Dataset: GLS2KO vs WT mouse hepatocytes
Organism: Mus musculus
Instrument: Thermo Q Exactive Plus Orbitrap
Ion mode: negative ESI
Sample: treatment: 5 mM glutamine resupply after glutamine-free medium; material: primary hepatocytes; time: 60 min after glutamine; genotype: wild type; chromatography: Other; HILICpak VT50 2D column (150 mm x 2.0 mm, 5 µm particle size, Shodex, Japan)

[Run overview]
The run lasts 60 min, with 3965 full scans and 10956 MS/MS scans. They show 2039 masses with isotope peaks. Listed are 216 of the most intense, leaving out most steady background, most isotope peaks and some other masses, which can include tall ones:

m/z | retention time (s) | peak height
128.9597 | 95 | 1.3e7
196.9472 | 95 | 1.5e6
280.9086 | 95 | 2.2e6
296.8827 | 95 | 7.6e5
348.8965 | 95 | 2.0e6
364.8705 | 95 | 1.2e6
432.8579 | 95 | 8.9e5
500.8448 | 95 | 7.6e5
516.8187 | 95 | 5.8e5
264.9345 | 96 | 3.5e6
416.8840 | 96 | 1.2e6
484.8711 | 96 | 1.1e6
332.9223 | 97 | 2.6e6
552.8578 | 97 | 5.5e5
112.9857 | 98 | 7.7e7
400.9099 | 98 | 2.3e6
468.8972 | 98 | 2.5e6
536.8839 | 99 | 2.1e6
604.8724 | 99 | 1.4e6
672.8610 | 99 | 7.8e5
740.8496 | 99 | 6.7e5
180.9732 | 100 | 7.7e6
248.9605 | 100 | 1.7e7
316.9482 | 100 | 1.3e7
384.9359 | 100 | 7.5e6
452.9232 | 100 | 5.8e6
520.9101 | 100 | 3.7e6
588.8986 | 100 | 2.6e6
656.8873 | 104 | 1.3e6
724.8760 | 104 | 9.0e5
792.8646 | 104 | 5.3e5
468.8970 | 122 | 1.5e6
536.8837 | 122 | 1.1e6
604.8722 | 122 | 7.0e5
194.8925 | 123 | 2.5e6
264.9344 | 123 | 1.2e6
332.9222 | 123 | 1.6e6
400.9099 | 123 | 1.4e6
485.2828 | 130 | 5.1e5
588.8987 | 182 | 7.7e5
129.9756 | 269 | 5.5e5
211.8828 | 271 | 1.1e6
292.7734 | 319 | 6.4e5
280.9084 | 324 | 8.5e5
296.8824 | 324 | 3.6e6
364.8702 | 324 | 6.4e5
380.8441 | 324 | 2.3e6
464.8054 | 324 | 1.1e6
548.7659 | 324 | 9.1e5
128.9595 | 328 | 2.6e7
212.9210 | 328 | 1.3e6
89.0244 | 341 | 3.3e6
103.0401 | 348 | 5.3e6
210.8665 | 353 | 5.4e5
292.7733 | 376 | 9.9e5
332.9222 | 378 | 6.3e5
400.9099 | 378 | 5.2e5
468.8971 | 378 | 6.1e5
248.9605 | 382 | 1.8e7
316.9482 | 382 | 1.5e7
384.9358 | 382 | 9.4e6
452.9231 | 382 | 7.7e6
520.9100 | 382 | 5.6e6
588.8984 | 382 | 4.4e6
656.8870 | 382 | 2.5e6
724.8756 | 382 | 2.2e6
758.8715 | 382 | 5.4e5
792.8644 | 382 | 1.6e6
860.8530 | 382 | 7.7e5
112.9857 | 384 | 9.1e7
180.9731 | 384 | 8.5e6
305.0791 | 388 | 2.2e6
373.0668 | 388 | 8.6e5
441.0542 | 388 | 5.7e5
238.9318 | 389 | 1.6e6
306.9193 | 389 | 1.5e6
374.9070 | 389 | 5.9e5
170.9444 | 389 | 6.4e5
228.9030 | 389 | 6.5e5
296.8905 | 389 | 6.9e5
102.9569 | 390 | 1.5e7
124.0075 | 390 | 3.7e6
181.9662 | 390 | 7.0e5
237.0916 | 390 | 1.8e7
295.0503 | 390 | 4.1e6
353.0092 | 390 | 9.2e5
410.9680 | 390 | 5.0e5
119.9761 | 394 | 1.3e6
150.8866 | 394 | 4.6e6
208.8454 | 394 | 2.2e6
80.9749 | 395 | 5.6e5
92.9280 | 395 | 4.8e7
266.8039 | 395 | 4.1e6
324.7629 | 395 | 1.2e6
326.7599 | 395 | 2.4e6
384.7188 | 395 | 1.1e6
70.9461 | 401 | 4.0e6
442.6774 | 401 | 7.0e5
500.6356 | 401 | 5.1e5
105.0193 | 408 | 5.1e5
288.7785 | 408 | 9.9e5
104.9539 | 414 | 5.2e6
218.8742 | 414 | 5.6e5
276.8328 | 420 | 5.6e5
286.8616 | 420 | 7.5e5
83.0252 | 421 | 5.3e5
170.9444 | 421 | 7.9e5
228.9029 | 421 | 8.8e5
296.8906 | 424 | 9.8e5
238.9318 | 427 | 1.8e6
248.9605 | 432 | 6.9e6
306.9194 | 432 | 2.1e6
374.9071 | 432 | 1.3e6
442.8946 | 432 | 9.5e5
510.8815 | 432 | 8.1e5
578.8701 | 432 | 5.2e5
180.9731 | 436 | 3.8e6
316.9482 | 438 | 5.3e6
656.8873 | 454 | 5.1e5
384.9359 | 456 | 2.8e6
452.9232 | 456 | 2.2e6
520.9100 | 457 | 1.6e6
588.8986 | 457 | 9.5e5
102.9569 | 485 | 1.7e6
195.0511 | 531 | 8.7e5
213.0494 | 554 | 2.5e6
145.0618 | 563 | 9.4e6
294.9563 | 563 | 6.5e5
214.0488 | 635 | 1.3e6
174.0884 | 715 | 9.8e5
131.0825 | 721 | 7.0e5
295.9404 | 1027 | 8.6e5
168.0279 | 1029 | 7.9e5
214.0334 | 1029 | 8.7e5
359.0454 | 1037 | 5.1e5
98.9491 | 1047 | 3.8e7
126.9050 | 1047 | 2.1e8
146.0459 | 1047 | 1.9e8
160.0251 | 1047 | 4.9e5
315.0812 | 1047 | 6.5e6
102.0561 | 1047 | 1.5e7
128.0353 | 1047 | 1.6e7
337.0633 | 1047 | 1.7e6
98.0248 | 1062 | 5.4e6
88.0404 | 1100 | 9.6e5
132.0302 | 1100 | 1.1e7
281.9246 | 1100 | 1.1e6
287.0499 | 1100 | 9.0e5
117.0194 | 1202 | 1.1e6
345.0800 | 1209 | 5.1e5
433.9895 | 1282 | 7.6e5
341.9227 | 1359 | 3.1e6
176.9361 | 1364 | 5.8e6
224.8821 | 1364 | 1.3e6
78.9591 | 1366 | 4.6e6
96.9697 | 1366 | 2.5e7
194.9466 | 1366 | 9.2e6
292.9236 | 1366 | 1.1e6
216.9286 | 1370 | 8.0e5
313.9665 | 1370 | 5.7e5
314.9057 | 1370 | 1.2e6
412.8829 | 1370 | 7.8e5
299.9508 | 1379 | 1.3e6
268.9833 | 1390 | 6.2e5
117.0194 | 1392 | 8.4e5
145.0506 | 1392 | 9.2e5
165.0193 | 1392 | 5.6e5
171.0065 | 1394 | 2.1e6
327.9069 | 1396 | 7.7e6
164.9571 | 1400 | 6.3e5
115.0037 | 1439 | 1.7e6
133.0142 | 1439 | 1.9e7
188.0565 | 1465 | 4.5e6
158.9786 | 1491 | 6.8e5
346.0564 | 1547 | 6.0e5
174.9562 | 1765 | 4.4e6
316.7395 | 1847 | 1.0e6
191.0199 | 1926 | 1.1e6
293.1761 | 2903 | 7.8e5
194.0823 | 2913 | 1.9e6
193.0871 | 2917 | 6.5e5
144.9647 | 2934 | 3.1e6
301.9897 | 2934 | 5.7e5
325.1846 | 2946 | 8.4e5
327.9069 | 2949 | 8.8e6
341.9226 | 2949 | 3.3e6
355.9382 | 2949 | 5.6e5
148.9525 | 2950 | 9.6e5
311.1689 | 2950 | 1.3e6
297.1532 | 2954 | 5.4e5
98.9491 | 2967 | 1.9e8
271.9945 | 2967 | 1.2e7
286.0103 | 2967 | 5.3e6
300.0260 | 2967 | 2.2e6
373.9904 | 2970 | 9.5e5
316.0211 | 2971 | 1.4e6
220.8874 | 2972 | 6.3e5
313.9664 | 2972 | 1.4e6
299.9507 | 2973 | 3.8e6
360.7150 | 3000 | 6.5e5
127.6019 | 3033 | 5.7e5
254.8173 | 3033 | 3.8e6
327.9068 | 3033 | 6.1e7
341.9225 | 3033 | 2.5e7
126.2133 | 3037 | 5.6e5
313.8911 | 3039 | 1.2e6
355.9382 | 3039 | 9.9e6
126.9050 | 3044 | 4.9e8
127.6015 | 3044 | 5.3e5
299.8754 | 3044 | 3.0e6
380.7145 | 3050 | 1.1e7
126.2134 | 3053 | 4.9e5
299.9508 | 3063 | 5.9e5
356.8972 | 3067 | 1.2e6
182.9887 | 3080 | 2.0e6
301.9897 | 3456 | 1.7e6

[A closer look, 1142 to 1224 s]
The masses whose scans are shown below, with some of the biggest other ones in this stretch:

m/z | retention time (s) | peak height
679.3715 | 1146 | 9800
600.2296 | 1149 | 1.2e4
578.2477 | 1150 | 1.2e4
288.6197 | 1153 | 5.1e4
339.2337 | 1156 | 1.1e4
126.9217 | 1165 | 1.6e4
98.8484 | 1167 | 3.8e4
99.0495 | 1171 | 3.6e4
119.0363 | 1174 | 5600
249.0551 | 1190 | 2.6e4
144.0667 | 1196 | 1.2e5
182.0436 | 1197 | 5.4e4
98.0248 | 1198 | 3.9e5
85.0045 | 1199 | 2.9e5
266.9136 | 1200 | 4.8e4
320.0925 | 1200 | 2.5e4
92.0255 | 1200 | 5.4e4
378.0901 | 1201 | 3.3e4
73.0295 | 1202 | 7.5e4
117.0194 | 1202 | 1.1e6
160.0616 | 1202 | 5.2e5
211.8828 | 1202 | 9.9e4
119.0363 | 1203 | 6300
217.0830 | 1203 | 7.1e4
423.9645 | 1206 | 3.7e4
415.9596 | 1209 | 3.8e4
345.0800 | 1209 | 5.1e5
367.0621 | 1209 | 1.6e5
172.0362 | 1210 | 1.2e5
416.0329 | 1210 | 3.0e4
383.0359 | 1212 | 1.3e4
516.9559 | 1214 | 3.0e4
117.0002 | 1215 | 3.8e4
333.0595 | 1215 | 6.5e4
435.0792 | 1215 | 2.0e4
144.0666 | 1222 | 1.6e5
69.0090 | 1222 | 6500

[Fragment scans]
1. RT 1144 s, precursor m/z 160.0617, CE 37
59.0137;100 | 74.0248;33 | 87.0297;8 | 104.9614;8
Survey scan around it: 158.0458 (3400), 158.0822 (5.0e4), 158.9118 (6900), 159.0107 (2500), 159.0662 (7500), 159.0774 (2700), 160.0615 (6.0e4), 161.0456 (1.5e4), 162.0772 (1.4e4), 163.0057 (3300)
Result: The ion is C6H10NO4-. Confidence 0.99.
Peak formulas, by exact mass: m/z 59.0137 C2H3O2-; m/z 74.0248 C2H4NO2- (C4H6O2 lost)

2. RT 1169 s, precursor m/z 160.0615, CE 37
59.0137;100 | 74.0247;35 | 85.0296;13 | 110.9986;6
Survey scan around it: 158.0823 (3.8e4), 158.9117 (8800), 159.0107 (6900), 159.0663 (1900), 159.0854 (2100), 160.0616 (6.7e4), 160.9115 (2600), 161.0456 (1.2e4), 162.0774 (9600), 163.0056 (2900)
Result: The ion is C6H10NO4-. Confidence 1.00.
Peak formulas, by exact mass: m/z 59.0137 C2H3O2-; m/z 74.0247 C2H4NO2- (C4H6O2 lost); m/z 85.0296 C4H5O2- (C2H5NO2 lost)

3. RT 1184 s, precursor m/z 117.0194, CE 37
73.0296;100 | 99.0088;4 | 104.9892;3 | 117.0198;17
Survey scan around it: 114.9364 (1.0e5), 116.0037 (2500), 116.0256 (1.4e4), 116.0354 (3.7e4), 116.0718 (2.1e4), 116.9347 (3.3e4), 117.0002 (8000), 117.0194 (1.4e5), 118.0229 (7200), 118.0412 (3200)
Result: Ion C4H5O4-, likely [M-H]- of C4H6O4; structure open. Confidence 0.96.
Peak formulas, by exact mass: m/z 73.0296 C3H5O2- (CO2 lost); m/z 99.0088 C4H3O3- (H2O lost); m/z 117.0198 C4H5O4- (precursor)
Ranked candidates for C4H6O4 [M-H]-: Succinic acid, O=C(O)CCC(=O)O: 0.48; Methylmalonic acid, CC(C(=O)O)C(=O)O: 0.06; CC(O)C(=O)C(=O)O: 0.05; not listed: 0.41

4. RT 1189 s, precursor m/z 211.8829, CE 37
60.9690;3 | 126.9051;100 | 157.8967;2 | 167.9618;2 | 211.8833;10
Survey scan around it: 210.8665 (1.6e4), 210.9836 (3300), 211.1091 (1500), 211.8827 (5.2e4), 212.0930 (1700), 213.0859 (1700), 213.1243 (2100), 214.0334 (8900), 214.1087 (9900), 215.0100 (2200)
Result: Reads as inorganic or metal-containing ion. Confidence 0.65.

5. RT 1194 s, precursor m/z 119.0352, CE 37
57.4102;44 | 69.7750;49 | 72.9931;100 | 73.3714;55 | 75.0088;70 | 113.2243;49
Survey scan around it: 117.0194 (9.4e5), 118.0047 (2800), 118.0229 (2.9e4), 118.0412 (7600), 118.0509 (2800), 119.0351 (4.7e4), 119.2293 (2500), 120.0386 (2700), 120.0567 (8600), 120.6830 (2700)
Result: The ion is C4H7O4-. Some main peaks are unassigned, so the spectrum may be mixed.

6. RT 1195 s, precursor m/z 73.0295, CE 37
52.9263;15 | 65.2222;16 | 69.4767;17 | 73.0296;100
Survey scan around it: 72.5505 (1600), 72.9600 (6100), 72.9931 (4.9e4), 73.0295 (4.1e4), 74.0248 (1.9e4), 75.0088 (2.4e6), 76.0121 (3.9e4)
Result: The ion is C3H5O2-. This ion alone may not settle the call. The spectrum may be mixed.

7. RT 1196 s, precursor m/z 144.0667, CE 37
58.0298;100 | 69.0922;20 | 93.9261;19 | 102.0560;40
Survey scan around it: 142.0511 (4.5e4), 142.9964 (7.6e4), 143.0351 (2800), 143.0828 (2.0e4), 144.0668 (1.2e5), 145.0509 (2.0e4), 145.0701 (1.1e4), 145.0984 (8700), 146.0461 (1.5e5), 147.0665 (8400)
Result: Tentatively 4-acetamidobutanoate, CC(=O)NCCCC(=O)O (C6H11NO3, [M-H]-). Confidence 0.60.
Peak formulas, by exact mass: m/z 58.0298 C2H4NO- (C4H6O2 lost); m/z 102.0560 C4H8NO2- (C2H2O lost)
Ranked candidates for C6H11NO3 [M-H]-: 4-acetamidobutanoate, CC(=O)NCCCC(=O)O: 0.60; 2-acetamidobutanoic acid, CCC(NC(C)=O)C(=O)O: 0.06; not listed: 0.34

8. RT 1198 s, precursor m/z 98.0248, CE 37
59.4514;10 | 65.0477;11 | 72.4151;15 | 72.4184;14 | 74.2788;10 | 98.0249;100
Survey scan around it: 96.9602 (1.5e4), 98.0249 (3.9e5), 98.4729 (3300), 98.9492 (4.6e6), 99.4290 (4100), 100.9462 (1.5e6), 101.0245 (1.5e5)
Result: The ion is C4H4NO2-. This scan alone may not settle the call.

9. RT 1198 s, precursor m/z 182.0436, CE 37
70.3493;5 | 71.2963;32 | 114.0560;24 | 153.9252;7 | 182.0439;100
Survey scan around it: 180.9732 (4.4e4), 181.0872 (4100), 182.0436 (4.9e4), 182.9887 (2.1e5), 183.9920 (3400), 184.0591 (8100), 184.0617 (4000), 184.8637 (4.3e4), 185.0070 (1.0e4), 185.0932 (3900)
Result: The ion is C6H9NNaO4-. This ion alone may not settle the call.

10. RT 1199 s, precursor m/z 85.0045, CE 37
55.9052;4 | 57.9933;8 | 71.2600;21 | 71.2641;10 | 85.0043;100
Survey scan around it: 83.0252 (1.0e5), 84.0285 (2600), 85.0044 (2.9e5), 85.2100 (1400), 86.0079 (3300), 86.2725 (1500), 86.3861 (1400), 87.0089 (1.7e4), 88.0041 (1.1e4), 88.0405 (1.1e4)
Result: The ion is C2HN2O2-. This scan alone may not settle the call.

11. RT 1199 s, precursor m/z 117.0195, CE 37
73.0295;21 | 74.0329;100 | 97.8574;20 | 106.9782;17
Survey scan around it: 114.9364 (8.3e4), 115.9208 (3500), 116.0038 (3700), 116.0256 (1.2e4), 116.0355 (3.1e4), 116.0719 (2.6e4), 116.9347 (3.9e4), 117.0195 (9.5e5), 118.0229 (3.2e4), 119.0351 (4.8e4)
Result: Ion C4H5O4-, likely [M-H]- of C4H6O4; structure open. Some main peaks are unassigned, so the spectrum may be mixed.

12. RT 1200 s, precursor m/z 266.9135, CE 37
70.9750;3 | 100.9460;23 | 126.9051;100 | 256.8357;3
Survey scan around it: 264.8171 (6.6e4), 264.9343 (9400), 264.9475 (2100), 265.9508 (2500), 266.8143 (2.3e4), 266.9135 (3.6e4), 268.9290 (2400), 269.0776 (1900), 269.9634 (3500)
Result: Reads as inorganic or metal-containing ion. Confidence 0.65.

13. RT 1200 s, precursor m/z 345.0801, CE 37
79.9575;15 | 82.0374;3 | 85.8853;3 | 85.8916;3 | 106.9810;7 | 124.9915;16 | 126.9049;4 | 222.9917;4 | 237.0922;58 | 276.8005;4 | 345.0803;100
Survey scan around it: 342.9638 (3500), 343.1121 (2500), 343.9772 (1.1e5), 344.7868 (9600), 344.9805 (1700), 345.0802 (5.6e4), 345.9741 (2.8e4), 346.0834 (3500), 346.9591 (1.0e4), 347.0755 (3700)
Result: [M-H]- of C10H22N2O7S2; a weak lead is O=S(=O)(O)CCOS(=O)(=O)CCN1CCN(CCO)CC1 or something close to it. Confidence 0.50.
Peak formulas, by exact mass: m/z 106.9810 C2H3O3S-; m/z 124.9915 C2H5O4S-; m/z 222.9917 C6H7O7S-; m/z 237.0922 C8H17N2O4S-; m/z 345.0803 C10H21N2O7S2- (precursor)
Ranked candidates for C10H22N2O7S2 [M-H]-: O=S(=O)(O)CCOS(=O)(=O)CCN1CCN(CCO)CC1: 0.40; not listed: 0.60

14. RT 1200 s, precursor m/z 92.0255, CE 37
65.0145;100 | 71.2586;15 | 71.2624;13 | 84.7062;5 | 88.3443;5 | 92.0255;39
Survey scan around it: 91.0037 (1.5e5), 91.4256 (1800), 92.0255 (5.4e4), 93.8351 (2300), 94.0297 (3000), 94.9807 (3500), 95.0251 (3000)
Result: Ion C4H2N3-, likely [M-H]- of C4H3N3; structure open. Confidence 0.93. Likely class: Organonitrogen compounds. This scan alone may not settle the call.
Peak formulas, by exact mass: m/z 65.0145 C3HN2- (HCN lost); m/z 92.0255 C4H2N3- (precursor)
Ranked candidates for C4H3N3 [M-H]-: 2-(aminomethylidene)propanedinitrile, N#CC(C#N)=CN: 0.43; 2-aminobut-2-enedinitrile, N#CC=C(N)C#N: 0.04; 1H-pyrazole-4-carbonitrile, N#Cc1cn[nH]c1: 0.03; not listed: 0.50

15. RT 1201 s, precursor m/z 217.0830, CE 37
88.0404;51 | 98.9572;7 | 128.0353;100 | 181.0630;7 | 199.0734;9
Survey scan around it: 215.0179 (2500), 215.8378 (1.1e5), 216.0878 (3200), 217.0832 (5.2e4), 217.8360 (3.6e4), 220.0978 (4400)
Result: The ion is C8H13N2O5-. Confidence 1.00. Likely class: Carboxylic acids and derivatives.
Peak formulas, by exact mass: m/z 88.0404 C3H6NO2-; m/z 128.0353 C5H6NO3- (C3H7NO2 lost); m/z 181.0630 C8H9N2O3- (2 H2O lost); m/z 199.0734 C8H11N2O4- (H2O lost)

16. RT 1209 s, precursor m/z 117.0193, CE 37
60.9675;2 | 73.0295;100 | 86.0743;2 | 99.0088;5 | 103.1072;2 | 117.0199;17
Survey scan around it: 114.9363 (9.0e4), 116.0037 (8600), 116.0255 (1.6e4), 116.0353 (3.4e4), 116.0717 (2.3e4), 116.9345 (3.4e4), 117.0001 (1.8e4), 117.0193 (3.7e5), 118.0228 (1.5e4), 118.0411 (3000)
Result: [M-H]- of C4H6O4, probably Succinic acid, O=C(O)CCC(=O)O. Confidence 0.88.
Peak formulas, by exact mass: m/z 73.0295 C3H5O2- (CO2 lost); m/z 99.0088 C4H3O3- (H2O lost); m/z 117.0199 C4H5O4- (precursor)
Ranked candidates for C4H6O4 [M-H]-: Succinic acid, O=C(O)CCC(=O)O: 0.88; not listed: 0.12

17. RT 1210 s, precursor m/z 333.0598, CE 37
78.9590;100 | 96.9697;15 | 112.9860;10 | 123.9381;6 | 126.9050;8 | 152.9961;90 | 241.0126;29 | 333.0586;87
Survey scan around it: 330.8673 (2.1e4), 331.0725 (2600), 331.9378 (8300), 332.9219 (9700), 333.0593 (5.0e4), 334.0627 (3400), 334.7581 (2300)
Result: Ion C9H18O11P-, likely [M-H]- of C9H19O11P; structure open. Confidence 0.99.
Peak formulas, by exact mass: m/z 78.9590 O3P-; m/z 96.9697 H2O4P-; m/z 152.9961 C3H6O5P-; m/z 241.0126 C6H10O8P- (C3H8O3 lost); m/z 333.0586 C9H18O11P- (precursor)
Ranked candidates for C9H19O11P [M-H]-: Glycerylphosphoinositol, O=P(O)(OCC(O)CO)OC1C(O)C(O)C(O)C(O)C1O: 0.38; O=P(O)(OCC(O)CO)OC1OC(CO)C(O)C(O)C1O: 0.05; O=P(O)(OC(CO)CO)OC1C(O)C(O)C(O)C(O)C1O (in silico): 0.03; not listed: 0.54

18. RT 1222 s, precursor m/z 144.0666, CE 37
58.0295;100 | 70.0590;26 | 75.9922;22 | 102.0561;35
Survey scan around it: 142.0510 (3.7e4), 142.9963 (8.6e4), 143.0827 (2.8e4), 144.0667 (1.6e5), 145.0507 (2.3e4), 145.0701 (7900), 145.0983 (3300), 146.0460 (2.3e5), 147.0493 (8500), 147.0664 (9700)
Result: Tentatively 4-acetamidobutanoate, CC(=O)NCCCC(=O)O (C6H11NO3, [M-H]-). Confidence 0.60. Likely class: Carboxylic acids and derivatives.
Peak formulas, by exact mass: m/z 58.0295 C2H4NO- (C4H6O2 lost); m/z 102.0561 C4H8NO2- (C2H2O lost)
Ranked candidates for C6H11NO3 [M-H]-: 4-acetamidobutanoate, CC(=O)NCCCC(=O)O: 0.60; 2-acetamidobutanoic acid, CCC(NC(C)=O)C(=O)O: 0.05; not listed: 0.35

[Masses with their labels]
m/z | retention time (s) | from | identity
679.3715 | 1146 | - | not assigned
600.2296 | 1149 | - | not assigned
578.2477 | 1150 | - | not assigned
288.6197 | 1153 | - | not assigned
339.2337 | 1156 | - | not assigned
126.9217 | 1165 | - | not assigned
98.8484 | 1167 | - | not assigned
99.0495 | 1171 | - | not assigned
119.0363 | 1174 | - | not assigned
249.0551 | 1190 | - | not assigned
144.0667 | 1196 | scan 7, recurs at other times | tentatively 4-acetamidobutanoate, C6H11NO3 [M-H]- (perhaps background, or a peak's tail)
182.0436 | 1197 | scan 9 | probably C6H9NNaO4-
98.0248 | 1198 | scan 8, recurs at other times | probably C4H4NO2- (perhaps background, or a peak's tail)
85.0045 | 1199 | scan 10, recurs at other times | probably C2HN2O2- (perhaps background, or a peak's tail)
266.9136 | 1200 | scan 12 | probably an inorganic or metal-containing ion
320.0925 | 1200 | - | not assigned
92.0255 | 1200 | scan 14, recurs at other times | probably C4H3N3 [M-H]- (perhaps background, or a peak's tail)
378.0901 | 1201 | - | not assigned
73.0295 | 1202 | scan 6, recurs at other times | probably C3H5O2- (the spectrum may be mixed) (perhaps background, or a peak's tail)
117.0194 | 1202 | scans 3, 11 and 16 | likely Succinic acid, C4H6O4 [M-H]-
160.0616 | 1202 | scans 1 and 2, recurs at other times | C6H10NO4- (perhaps background, or a peak's tail)
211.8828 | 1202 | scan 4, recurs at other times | probably an inorganic or metal-containing ion (perhaps background, or a peak's tail)
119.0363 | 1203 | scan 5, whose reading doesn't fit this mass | not assigned
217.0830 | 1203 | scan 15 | C8H13N2O5-
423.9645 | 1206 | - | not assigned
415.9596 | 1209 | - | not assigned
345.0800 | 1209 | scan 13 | tentatively O=S(=O)(O)CCOS(=O)(=O)CCN1CCN(CCO)CC1 or an isomer, C10H22N2O7S2 [M-H]-, usually a lab contaminant
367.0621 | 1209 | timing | probably [M+Na-2H]- of the molecule that gives 345.0800 (tentatively O=S(=O)(O)CCOS(=O)(=O)CCN1CCN(CCO)CC1 or an isomer), usually a lab contaminant
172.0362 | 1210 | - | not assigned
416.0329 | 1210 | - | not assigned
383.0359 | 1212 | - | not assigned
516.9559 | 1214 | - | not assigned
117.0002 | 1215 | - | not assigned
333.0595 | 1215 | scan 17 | probably C9H19O11P [M-H]-
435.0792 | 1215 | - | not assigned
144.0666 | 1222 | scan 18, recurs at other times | tentatively 4-acetamidobutanoate, C6H11NO3 [M-H]- (perhaps background, or a peak's tail)
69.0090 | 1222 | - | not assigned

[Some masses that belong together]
- At 1209 s, 2 masses probably come from one molecule, tentatively O=S(=O)(O)CCOS(=O)(=O)CCN1CCN(CCO)CC1 or an isomer (C10H22N2O7S2), usually a lab contaminant: 345.0800 [M-H]- and 367.0621 [M+Na-2H]-.